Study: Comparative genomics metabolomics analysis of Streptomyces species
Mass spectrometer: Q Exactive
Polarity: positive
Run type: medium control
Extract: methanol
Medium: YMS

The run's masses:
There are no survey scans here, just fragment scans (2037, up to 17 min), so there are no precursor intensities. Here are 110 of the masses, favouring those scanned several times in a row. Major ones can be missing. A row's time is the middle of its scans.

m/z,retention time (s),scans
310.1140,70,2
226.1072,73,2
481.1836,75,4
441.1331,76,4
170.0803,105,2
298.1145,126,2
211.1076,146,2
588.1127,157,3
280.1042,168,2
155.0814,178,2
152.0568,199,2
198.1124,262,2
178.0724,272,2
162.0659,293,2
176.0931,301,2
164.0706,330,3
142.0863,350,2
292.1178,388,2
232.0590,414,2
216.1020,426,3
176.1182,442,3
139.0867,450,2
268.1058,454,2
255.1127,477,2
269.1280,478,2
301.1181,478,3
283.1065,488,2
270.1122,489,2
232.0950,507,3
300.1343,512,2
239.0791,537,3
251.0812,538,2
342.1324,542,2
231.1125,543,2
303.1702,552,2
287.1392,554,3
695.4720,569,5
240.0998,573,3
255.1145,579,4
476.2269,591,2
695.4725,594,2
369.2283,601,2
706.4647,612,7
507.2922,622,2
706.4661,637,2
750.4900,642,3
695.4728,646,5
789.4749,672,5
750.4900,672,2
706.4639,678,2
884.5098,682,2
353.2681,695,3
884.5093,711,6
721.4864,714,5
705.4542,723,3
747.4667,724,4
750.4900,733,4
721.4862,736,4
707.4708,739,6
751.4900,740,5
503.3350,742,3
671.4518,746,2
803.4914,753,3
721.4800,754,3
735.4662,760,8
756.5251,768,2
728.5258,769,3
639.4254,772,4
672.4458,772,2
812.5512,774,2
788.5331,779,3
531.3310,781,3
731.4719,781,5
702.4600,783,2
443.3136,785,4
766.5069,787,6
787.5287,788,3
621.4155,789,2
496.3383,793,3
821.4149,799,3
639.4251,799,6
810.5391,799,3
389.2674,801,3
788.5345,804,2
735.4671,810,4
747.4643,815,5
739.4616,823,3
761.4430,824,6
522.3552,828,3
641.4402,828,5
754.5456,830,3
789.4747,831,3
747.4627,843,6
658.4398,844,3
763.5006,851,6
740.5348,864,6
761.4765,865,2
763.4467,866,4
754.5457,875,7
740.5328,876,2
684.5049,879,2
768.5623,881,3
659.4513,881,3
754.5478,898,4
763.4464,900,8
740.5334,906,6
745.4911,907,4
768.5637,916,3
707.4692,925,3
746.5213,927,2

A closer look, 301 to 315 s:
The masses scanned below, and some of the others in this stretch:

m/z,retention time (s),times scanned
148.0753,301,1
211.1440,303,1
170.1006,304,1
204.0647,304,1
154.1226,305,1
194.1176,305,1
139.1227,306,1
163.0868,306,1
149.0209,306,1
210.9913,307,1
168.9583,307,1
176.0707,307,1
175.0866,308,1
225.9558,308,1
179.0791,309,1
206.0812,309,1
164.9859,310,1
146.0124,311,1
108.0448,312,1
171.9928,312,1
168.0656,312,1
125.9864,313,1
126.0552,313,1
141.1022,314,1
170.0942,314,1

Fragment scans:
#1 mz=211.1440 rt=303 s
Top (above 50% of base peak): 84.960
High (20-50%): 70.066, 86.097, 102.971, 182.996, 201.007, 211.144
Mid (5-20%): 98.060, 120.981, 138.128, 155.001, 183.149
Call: Ion formula C11H19N2O2+; adduct and structure open. Much of the strong signal is not assigned to this ion.

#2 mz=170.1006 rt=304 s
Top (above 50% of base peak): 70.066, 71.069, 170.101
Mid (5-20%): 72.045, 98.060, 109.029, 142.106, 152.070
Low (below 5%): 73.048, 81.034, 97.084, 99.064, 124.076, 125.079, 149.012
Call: [M+H]+ of C8H12N2O2; best candidate, uncertain: Cyclo(-Ala-Pro), CC1N=C(O)C2CCCN2C1=O. The selected precursor is its M+1 isotope peak. (p = 0.59)

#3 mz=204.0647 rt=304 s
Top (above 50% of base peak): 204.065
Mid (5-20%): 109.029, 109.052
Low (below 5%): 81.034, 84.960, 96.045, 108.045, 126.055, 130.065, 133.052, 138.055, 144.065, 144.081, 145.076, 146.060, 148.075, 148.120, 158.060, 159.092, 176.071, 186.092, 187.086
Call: Best ion formula, uncertain: C11H10NO3+. This scan alone may not settle the call. (p = 0.67).
Assigned peaks: 204.065: C11H10NO3+ precursor; 176.071: C10H10NO2+ loss of CO; 158.060: C10H8NO+ loss of CH2O2; 148.075: C9H10NO+ loss of C2O2; 146.060: C9H8NO+ loss of C2H2O2; 138.055: C7H8NO2+ loss of C4H2O; 130.065: C9H8N+ loss of C2H2O3; 109.052: C6H7NO+•; 109.029: C6H5O2+ loss of C5H5NO; 108.045: C6H6NO+ loss of C5H4O2; 96.045: C5H6NO+; 81.034: C5H5O+

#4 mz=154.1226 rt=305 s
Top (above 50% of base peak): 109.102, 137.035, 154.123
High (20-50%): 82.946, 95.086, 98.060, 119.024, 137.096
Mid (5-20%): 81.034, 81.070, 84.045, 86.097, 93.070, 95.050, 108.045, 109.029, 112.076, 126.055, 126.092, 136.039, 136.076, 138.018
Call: Ion formula C9H16NO+; adduct and structure open. (p = 0.99).
Assigned peaks: 154.123: C9H16NO+ precursor; 137.096: C9H13O+ loss of NH3; 126.092: C7H12NO+ loss of C2H4; 112.076: C6H10NO+ loss of C3H6; 109.102: C8H13+ loss of CH3NO; 98.060: C5H8NO+ loss of C4H8; 95.086: C7H11+ loss of C2H5NO; 95.050: C6H7O+ loss of C3H9N; 93.070: C7H9+ loss of C2H7NO; 86.097: C5H12N+ loss of C4H4O; 84.045: C4H6NO+ loss of C5H10; 81.070: C6H9+ loss of C3H7NO; 81.034: C5H5O+ loss of C4H11N

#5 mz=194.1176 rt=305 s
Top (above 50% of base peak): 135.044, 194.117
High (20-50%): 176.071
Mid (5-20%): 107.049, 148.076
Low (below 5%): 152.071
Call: Ion formula C11H16NO2+; adduct and structure open. (p = 1.00).
Assigned peaks: 194.117: C11H16NO2+ precursor; 152.071: C8H10NO2+ loss of C3H6; 148.076: C9H10NO+ loss of C2H6O; 135.044: C8H7O2+ loss of C3H9N; 107.049: C7H7O+ loss of C4H9NO

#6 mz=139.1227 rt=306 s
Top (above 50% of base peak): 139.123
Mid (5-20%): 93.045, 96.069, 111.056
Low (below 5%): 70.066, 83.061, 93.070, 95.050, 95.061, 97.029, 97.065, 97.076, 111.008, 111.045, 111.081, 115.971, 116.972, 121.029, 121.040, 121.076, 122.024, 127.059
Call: Likely formula C8H14N2 ([M+H]+, ion C8H15N2+).

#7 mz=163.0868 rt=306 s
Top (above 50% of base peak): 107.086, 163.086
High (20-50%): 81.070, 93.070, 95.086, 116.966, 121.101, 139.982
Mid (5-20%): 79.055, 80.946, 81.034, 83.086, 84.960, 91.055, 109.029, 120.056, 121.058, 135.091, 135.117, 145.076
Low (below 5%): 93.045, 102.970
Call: Likely formula C9H10N2O ([M+H]+, ion C9H11N2O+). (p = 0.80).
Assigned peaks: 163.086: C9H11N2O+ precursor; 145.076: C9H9N2+ loss of H2O; 135.091: C8H11N2+ loss of CO; 107.086: C8H11+ loss of CN2O; 95.086: C7H11+ loss of C2N2O; 93.070: C7H9+ loss of C2H2N2O; 93.045: C5H5N2+ loss of C4H6O; 91.055: C7H7+ loss of C2H4N2O; 81.070: C6H9+ loss of C3H2N2O; 81.034: C5H5O+ loss of C4H6N2; 79.055: C6H7+ loss of C3H4N2O

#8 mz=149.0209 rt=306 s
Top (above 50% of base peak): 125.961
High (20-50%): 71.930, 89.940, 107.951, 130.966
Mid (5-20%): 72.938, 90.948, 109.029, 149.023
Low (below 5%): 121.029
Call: Likely inorganic or metal-containing ion. (p = 0.80)

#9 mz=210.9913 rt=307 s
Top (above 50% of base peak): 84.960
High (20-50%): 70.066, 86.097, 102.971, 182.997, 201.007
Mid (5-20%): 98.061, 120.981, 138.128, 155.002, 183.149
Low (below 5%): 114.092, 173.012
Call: Precursor loses CO to 182.997.

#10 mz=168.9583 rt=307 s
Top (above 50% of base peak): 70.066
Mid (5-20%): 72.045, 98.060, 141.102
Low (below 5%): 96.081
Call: No confident match or formula.

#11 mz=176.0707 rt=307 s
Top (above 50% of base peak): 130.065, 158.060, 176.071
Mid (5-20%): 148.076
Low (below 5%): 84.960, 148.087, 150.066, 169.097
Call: Ion formula C10H10NO2+; adduct and structure open. (p = 1.00).
Assigned peaks: 176.071: C10H10NO2+ precursor; 158.060: C10H8NO+ loss of H2O; 148.076: C9H10NO+ loss of CO; 130.065: C9H8N+ loss of CH2O2

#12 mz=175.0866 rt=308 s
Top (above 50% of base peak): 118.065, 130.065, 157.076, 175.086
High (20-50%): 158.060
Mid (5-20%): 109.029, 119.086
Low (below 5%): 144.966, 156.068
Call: Likely formula C10H10N2O ([M+H]+, ion C10H11N2O+). (p = 0.98).
Chance of each structure for C10H10N2O [M+H]+: 2-amino-1-(1H-indol-3-yl)ethanone, NCC(=O)c1c[nH]c2ccccc12, p=0.33; not listed, p=0.67
Assigned peaks: 175.086: C10H11N2O+ precursor; 158.060: C10H8NO+ loss of NH3; 157.076: C10H9N2+ loss of H2O; 130.065: C9H8N+ loss of CH3NO; 119.086: C9H11+ loss of CN2O; 118.065: C8H8N+ loss of C2H3NO

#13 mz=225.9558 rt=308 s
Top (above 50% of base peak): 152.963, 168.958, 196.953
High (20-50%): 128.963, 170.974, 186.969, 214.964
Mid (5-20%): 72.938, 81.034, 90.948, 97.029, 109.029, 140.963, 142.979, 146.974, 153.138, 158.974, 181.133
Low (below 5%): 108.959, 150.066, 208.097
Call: Likely inorganic or metal-containing ion. (p = 0.80)

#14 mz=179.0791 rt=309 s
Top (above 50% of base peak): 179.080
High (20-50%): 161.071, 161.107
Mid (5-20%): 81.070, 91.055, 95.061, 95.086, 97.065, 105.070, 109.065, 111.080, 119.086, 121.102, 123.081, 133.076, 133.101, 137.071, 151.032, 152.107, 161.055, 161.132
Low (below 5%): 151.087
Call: By mass alone: 137.071 C7H9N2O+, 111.080 C7H11O+, 109.065 C7H9O+, 97.065 C6H9O+, 95.061 C5H7N2+, 81.070 C6H9+.

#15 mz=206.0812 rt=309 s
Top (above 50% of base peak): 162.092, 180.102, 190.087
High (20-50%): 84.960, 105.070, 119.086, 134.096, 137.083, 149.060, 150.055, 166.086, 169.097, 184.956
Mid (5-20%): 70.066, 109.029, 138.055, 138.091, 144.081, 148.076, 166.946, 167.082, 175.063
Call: Ion formula C11H12NO3+; adduct and structure open. (p = 0.99).
Assigned peaks: 175.063: C10H9NO2+•; 162.092: C10H12NO+ loss of CO2; 150.055: C8H8NO2+ loss of C3H4O; 149.060: C9H9O2+ loss of C2H3NO; 148.076: C9H10NO+ loss of C2H2O2; 144.081: C10H10N+ loss of CH2O3; 138.055: C7H8NO2+ loss of C4H4O; 137.083: C8H11NO+•; 134.096: C9H12N+ loss of C2O3; 119.086: C9H11+ loss of C2HNO3; 109.029: C6H5O2+ loss of C5H7NO; 105.070: C8H9+; 70.066: C4H8N+

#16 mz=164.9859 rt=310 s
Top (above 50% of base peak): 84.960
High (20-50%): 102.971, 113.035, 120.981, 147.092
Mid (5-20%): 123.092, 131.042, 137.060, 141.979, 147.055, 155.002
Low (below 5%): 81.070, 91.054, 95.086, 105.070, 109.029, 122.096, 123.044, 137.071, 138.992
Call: No annotation.

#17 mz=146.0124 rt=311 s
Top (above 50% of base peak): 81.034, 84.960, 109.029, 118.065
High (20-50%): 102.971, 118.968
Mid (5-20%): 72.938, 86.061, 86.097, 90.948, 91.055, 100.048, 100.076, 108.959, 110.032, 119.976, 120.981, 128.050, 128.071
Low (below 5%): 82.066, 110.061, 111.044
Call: By mass alone: 81.034 C5H5O+.

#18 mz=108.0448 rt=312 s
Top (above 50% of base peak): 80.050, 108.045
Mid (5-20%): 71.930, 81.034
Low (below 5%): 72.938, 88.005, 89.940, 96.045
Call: Ion formula C6H6NO+; adduct and structure open. (p = 1.00).
Assigned peaks: 108.045: C6H6NO+ precursor; 81.034: C5H5O+ loss of HCN; 80.050: C5H6N+ loss of CO

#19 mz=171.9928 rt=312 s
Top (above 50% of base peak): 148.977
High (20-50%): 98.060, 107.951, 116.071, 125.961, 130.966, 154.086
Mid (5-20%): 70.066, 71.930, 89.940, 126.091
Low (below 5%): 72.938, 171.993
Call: Likely inorganic or metal-containing ion. (p = 0.80)

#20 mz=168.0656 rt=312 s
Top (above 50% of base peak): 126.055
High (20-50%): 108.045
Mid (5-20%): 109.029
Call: Ion formula C8H10NO3+; adduct and structure open. (p = 0.99).
Assigned peaks: 126.055: C6H8NO2+ loss of C2H2O; 109.029: C6H5O2+ loss of C2H5NO; 108.045: C6H6NO+ loss of C2H4O2

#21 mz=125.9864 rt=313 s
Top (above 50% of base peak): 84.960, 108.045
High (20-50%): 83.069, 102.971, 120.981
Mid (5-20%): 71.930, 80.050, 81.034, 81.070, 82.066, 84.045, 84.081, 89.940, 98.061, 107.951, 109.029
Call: Likely calcium adduct ion: CaC3H4NO2+. (p = 0.65)

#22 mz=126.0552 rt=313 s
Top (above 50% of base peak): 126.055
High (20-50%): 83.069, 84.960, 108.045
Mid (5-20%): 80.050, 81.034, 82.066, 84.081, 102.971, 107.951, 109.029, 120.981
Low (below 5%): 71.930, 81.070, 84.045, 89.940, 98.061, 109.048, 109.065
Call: Likely formula C6H7NO2 ([M+H]+, ion C6H8NO2+).

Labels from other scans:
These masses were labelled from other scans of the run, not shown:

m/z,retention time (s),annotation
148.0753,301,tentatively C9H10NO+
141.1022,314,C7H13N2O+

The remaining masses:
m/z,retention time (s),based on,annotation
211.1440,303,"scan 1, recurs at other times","probably C11H19N2O2+ (the spectrum may be mixed) (perhaps background, or a peak's tail)"
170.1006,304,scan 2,perhaps an isotope peak of C8H13N2O2+
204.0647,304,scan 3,tentatively C11H10NO3+
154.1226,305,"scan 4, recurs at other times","C9H16NO+ (perhaps background, or a peak's tail)"
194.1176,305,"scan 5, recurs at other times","C11H16NO2+ (perhaps background, or a peak's tail)"
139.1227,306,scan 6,probably C8H14N2 [M+H]+
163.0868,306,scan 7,probably C9H10N2O [M+H]+
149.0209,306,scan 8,probably an inorganic or metal-containing ion
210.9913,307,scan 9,unlabelled
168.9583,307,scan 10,unlabelled
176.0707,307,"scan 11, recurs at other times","C10H10NO2+ (perhaps background, or a peak's tail)"
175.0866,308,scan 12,probably C10H10N2O [M+H]+
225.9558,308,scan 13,probably an inorganic or metal-containing ion
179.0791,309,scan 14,unlabelled
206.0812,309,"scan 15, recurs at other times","C11H12NO3+ (perhaps background, or a peak's tail)"
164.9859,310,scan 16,unlabelled
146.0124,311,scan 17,unlabelled
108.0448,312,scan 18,C6H6NO+
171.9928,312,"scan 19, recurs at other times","probably an inorganic or metal-containing ion (perhaps background, or a peak's tail)"
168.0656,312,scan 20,C8H10NO3+
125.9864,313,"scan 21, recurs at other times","probably a calcium adduct ion (perhaps background, or a peak's tail)"
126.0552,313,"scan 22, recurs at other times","probably C6H7NO2 [M+H]+ (perhaps background, or a peak's tail)"
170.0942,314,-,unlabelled